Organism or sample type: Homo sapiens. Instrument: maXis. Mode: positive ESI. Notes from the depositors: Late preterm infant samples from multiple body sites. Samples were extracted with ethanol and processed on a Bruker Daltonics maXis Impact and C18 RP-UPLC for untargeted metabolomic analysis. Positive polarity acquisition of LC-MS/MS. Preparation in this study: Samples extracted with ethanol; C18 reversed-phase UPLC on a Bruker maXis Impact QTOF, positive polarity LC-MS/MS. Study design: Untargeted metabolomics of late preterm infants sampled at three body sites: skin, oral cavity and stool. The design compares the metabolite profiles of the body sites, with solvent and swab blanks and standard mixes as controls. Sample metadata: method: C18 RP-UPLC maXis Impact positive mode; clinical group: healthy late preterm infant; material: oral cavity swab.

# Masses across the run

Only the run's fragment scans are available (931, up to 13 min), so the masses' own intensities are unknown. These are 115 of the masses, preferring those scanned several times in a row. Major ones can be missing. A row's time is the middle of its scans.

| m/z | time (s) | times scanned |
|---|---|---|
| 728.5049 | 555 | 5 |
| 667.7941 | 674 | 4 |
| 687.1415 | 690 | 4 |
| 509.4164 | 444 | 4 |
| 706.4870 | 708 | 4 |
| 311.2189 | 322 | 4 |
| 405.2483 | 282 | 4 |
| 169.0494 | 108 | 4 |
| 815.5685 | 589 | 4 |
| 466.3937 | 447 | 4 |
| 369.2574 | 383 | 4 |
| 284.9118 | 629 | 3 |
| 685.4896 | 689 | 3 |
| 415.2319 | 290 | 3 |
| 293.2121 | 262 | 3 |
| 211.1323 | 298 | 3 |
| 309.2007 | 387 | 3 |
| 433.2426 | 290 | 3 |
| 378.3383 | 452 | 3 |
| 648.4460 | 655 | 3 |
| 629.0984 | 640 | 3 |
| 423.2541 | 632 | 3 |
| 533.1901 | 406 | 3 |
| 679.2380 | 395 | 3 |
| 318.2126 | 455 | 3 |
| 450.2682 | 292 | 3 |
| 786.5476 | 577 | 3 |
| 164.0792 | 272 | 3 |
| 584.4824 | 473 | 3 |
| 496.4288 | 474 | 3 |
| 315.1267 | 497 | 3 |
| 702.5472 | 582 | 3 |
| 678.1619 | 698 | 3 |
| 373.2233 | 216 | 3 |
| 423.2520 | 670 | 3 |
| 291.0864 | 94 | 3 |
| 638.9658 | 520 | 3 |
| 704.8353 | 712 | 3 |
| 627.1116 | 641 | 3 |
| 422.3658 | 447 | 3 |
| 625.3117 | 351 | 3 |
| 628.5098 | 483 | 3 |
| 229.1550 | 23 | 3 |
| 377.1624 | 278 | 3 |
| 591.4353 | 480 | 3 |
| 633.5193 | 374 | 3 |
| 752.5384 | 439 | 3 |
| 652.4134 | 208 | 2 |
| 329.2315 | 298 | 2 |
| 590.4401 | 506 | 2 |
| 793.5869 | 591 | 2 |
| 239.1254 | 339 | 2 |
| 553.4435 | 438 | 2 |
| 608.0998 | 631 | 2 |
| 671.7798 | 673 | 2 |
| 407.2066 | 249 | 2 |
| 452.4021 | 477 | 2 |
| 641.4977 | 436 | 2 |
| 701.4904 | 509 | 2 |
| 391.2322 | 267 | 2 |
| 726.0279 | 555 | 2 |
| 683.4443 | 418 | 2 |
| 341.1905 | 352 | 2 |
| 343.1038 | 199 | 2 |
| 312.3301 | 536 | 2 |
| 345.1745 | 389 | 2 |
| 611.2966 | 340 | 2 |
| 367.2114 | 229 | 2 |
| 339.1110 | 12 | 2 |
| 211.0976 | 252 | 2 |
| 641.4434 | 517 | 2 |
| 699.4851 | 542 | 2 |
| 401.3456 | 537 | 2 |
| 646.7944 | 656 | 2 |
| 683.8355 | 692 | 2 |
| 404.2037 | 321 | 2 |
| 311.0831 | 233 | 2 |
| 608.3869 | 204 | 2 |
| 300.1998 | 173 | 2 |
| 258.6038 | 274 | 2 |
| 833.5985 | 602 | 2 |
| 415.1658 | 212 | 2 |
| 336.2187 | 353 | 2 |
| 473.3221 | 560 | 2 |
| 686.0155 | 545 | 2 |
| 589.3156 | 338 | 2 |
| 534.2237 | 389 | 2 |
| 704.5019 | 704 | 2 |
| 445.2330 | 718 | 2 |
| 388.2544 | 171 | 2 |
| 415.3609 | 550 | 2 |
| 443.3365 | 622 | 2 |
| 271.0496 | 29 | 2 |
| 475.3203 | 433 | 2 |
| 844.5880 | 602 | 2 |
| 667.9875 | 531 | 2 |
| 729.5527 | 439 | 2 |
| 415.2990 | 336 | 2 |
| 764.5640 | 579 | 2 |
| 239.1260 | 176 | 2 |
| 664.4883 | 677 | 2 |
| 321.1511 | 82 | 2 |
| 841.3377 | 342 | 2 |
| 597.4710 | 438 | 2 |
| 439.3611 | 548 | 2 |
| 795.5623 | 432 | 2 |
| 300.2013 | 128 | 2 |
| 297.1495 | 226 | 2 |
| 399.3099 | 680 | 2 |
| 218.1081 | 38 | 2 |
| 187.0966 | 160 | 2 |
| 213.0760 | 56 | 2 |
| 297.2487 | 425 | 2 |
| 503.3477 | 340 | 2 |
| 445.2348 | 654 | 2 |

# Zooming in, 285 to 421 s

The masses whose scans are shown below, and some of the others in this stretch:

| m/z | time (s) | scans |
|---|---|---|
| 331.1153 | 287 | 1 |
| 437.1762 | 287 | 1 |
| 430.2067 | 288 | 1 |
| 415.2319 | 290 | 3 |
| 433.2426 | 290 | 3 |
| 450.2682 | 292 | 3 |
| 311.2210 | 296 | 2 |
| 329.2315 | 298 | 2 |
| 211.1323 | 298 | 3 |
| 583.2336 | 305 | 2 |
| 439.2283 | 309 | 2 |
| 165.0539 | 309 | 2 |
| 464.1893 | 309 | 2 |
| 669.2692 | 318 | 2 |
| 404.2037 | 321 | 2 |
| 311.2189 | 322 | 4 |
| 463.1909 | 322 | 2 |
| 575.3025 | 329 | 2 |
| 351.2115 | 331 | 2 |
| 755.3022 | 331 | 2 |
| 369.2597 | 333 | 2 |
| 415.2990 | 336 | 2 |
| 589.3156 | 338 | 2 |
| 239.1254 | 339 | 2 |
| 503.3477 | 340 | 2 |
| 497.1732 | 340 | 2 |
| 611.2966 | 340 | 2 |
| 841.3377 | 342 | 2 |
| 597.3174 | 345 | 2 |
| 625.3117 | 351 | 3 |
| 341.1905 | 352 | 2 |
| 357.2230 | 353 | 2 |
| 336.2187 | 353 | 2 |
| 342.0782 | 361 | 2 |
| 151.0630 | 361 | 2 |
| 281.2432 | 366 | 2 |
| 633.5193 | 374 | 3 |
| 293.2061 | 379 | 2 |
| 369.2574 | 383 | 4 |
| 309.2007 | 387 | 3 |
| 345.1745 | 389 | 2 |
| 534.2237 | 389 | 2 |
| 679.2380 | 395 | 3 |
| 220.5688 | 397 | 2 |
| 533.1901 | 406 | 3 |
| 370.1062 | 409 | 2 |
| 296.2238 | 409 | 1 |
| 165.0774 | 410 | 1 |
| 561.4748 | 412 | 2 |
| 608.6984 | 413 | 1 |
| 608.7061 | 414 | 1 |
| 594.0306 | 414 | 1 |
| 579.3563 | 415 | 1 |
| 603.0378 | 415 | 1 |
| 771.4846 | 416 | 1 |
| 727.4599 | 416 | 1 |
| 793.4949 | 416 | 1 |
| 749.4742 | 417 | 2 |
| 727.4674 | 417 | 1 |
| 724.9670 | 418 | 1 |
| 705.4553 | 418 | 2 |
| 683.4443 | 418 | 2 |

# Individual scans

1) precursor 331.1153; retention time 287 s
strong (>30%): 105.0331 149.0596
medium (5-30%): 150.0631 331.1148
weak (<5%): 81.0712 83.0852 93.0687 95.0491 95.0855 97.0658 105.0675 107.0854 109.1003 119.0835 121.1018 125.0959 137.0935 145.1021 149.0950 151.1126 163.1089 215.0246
Likely formula C16H20O6 ([M+Na]+, ion C16H20NaO6+).
Ranked candidates for C16H20O6 [M+Na]+:
- 2-[2-(2-prop-2-enoyloxyethoxy)ethoxy]ethyl benzoate, C=CC(=O)OCCOCCOCCOC(=O)c1ccccc1 (9%)
- CCOC(=O)CC1(C2(c3ccccc3)OCCO2)OCCO1 (8%)
- none of these (83%)
Peak assignments:
- 95.0855 = C7H11+
- 105.0331 = C7H5O+
- 149.0596 = C9H9O2+
- 331.1148 = precursor

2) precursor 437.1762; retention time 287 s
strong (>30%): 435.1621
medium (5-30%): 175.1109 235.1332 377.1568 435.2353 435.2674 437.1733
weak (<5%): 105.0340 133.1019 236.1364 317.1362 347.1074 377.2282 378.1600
Best ion formula, uncertain: C20H30NaO9+.

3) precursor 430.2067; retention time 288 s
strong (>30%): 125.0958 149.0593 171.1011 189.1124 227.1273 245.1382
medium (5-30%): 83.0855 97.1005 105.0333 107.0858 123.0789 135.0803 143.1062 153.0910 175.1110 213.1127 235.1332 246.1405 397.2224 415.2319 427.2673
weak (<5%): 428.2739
Likely formula C20H28O9 ([M+NH4]+, ion C20H32NO9+). This scan alone may not settle the call.
Peak assignments:
- 83.0855 = C6H11+
- 97.1005 = C7H13+
- 105.0333 = C7H5O+
- 107.0858 = C8H11+
- 123.0789 = C8H11O+
- 125.0958 = C8H13O+
- 135.0803 = C9H11O+
- 143.1062 = C8H15O2+
- 149.0593 = C9H9O2+
- 153.0910 = C9H13O2+
- 171.1011 = C9H15O3+
- 175.1110 = C12H15O+
- 189.1124 = C9H17O4+
- 213.1127 = C11H17O4+
- 227.1273 = C12H19O4+
- 235.1332 = C14H19O3+
- 245.1382 = C12H21O5+

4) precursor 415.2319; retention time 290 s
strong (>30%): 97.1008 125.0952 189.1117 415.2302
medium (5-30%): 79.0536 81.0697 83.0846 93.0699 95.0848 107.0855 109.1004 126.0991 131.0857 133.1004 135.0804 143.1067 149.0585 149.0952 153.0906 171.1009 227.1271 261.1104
Best ion formula, uncertain: C21H35O8+.
Peak assignments:
- 79.0536 = C6H7+
- 81.0697 = C6H9+
- 83.0846 = C6H11+
- 93.0699 = C7H9+
- 95.0848 = C7H11+
- 97.1008 = C7H13+
- 107.0855 = C8H11+
- 109.1004 = C8H13+
- 125.0952 = C8H13O+
- 131.0857 = C10H11+
- 133.1004 = C10H13+
- 135.0804 = C9H11O+
- 143.1067 = C8H15O2+
- 149.0585 = C9H9O2+
- 149.0952 = C10H13O+
- 153.0906 = C9H13O2+
- 171.1009 = C9H15O3+
- 189.1117 = C9H17O4+
- 227.1271 = C12H19O4+
- 415.2302 = precursor

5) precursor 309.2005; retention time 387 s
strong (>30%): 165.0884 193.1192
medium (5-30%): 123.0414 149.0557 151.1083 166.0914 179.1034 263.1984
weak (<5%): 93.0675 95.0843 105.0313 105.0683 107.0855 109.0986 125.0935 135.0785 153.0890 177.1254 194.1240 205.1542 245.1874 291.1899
Candidate ion formulas, none certain: C13H29N2O6+, score 0.16. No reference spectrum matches.

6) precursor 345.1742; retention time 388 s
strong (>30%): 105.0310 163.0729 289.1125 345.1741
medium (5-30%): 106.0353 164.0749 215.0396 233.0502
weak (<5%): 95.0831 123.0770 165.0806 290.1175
Best ion formula, uncertain: C20H25O5+. This spectrum alone may not be enough to confirm it. Some main peaks are unassigned, so the spectrum may be mixed.

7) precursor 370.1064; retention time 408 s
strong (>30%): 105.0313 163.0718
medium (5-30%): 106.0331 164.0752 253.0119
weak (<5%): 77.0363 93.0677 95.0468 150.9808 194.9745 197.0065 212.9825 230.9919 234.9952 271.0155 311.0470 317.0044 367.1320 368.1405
Candidate ion formulas, none certain: C15H20N3O6S+, score 0.25. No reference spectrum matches.

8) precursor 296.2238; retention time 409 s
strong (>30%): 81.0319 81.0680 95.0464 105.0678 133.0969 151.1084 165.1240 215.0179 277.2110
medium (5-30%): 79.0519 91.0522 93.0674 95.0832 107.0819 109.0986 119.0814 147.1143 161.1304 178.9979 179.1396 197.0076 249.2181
Best ion formula, uncertain: C17H30NO3+. This scan alone may not settle the call. Some main peaks are unassigned, so the spectrum may be mixed.

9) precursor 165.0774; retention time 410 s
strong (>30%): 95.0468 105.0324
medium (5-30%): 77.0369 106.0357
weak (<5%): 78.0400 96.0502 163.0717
Candidate ion formulas, none certain: C7H9N4O+, score 0.84. The first would be C7H8N4O as [M+H]+. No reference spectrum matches.

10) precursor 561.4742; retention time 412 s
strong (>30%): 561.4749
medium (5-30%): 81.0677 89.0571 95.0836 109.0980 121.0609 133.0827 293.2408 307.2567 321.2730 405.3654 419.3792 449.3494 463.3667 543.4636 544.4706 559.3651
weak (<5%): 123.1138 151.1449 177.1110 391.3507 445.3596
Mass differences fit H2O to 543.4636. Formula: undetermined. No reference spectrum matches.

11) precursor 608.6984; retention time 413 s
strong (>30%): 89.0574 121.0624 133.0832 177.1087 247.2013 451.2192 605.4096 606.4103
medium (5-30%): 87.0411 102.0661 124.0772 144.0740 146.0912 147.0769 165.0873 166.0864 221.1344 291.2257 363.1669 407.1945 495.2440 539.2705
Formula: undetermined. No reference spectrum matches.

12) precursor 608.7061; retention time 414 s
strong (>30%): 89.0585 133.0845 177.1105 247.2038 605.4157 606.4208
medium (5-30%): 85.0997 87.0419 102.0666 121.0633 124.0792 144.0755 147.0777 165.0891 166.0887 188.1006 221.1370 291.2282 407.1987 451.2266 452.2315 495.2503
Small ions: 89.0585 C4H9O2+, 85.0997 C6H13+. Often a marker: 89.0585 (polyethylene glycol unit); isomers are possible. Formula: undetermined. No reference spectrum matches.

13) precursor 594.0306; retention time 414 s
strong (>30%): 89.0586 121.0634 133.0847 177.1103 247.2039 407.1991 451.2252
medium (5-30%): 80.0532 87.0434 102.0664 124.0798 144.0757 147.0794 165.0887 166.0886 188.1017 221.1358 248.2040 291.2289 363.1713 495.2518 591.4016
Small ions: 89.0586 C4H9O2+, 87.0434 C4H7O2+. Often a marker: 89.0586 (polyethylene glycol unit); isomers are possible. Formula: undetermined. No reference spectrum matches.

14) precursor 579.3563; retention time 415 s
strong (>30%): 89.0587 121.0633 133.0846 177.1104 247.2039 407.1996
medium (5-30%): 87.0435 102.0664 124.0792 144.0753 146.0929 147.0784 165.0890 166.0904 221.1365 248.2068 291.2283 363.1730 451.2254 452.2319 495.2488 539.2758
Small ions: 89.0587 C4H9O2+, 87.0435 C4H7O2+. Often a marker: 89.0587 (polyethylene glycol unit); isomers are possible. Formula: undetermined. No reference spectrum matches.

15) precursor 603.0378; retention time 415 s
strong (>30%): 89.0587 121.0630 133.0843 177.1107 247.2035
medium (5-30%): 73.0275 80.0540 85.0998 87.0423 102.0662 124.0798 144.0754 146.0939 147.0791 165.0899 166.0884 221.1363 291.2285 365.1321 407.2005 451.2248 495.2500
Small ions: 89.0587 C4H9O2+, 87.0423 C4H7O2+, 85.0998 C6H13+, 73.0275 C3H5O2+. Often a marker: 89.0587 (polyethylene glycol unit); isomers are possible. Formula: undetermined. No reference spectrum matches.

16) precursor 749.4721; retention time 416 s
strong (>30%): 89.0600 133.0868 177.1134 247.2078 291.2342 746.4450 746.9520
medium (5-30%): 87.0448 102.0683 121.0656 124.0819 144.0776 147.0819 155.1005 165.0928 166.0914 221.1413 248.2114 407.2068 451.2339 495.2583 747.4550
Small ions: 89.0600 C4H9O2+, 87.0448 C4H7O2+. Often a marker: 89.0600 (polyethylene glycol unit); isomers are possible. Formula: undetermined. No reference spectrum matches.

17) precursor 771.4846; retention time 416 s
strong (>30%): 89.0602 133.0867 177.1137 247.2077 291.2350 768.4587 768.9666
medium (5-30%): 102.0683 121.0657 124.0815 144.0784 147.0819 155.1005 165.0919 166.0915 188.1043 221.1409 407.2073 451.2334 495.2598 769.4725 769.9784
Small ions: 89.0602 C4H9O2+. Often a marker: 89.0602 (polyethylene glycol unit); isomers are possible. Formula: undetermined. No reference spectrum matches.

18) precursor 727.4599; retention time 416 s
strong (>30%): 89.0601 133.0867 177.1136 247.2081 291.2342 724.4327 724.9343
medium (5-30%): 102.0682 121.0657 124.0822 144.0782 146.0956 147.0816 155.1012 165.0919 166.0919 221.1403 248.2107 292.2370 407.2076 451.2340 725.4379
Small ions: 89.0601 C4H9O2+. Often a marker: 89.0601 (polyethylene glycol unit); isomers are possible. Formula: undetermined. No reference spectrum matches.

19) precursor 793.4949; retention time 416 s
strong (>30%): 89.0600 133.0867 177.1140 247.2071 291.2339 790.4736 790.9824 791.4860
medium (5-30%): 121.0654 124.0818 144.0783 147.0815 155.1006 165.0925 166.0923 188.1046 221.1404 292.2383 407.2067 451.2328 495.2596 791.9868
Small ions: 89.0600 C4H9O2+. Often a marker: 89.0600 (polyethylene glycol unit); isomers are possible. Formula: undetermined. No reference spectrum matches.

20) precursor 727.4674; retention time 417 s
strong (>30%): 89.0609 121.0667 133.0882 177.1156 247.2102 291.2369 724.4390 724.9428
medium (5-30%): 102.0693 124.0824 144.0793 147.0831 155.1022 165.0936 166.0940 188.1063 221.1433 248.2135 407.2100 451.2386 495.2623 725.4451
Best ion formula, uncertain: C37H68NaO12+. Another ion of the same compound would help confirm this.

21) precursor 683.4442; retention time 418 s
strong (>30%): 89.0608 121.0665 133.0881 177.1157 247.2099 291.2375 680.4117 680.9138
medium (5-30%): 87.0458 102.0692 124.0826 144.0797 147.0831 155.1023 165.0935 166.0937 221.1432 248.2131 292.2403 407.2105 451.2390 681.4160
Small ions: 89.0608 C4H9O2+, 87.0458 C4H7O2+. Often a marker: 89.0608 (polyethylene glycol unit); isomers are possible. Formula: undetermined. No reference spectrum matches.

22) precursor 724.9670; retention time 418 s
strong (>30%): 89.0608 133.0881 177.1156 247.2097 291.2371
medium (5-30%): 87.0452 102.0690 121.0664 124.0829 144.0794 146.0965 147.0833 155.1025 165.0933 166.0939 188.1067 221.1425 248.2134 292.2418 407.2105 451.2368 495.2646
Small ions: 89.0608 C4H9O2+, 87.0452 C4H7O2+. Often a marker: 89.0608 (polyethylene glycol unit); isomers are possible. Formula: undetermined. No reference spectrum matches.

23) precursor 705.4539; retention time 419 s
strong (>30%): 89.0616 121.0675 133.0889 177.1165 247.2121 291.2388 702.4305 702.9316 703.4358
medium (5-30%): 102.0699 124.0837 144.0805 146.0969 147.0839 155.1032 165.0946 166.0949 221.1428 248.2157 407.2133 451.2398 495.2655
Small ions: 89.0616 C4H9O2+. Often a marker: 89.0616 (polyethylene glycol unit); isomers are possible. Formula: undetermined. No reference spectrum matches.

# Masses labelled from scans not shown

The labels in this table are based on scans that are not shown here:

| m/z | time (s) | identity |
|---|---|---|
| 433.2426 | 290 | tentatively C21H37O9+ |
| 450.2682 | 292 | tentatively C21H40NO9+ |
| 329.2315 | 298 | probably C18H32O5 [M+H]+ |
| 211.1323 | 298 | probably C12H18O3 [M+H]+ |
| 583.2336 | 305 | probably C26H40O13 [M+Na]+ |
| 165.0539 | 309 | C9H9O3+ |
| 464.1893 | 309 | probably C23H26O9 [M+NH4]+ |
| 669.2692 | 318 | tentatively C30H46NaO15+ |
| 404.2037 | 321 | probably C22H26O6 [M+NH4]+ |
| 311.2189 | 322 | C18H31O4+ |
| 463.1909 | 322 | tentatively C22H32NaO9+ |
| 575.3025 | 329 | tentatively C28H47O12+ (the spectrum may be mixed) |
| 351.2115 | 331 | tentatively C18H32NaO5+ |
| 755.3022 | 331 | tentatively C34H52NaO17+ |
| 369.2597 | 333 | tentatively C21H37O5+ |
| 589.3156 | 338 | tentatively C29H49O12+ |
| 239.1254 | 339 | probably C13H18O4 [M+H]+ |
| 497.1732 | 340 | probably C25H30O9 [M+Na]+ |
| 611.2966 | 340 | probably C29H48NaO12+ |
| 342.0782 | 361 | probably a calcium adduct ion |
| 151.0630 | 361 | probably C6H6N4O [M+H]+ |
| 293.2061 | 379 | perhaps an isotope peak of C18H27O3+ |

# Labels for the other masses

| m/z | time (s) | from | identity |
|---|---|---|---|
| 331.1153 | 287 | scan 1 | probably C16H20O6 [M+Na]+ |
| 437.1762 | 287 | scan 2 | tentatively C20H30NaO9+ |
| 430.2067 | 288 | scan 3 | probably C20H28O9 [M+NH4]+ |
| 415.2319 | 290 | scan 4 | tentatively C21H35O8+ |
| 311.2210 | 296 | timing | probably [M+H-H2O]+ of the molecule that gives 329.2315 (C18H32O5) |
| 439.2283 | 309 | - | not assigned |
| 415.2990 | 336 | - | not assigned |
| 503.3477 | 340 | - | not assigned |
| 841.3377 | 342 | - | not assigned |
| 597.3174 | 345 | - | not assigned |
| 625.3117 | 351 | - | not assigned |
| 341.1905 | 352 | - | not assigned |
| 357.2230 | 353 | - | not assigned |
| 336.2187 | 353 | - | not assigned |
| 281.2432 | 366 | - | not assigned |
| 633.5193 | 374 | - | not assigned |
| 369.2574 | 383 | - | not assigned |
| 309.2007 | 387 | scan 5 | not assigned |
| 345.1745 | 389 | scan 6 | tentatively C20H25O5+ (the spectrum may be mixed) |
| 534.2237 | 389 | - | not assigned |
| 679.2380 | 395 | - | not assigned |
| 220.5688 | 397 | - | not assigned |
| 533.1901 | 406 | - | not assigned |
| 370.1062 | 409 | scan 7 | not assigned |
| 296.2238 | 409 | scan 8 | tentatively C17H30NO3+ (the spectrum may be mixed) |
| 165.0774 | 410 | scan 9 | not assigned |
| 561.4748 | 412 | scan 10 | not assigned |
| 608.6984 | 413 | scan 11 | not assigned |
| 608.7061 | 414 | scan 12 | not assigned |
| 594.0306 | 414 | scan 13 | not assigned |
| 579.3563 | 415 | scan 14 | not assigned |
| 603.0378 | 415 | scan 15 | not assigned |
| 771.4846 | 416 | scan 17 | not assigned |
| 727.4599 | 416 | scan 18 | not assigned |
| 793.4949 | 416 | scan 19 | not assigned |
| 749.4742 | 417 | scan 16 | not assigned |
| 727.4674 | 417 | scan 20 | tentatively C37H68NaO12+ |
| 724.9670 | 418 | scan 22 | not assigned |
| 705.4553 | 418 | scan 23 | not assigned |
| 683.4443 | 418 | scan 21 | not assigned |

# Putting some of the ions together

- At 298 s, 2 masses probably come from one molecule, C18H32O5: 329.2315 [M+H]+ and 311.2210 [M+H-H2O]+.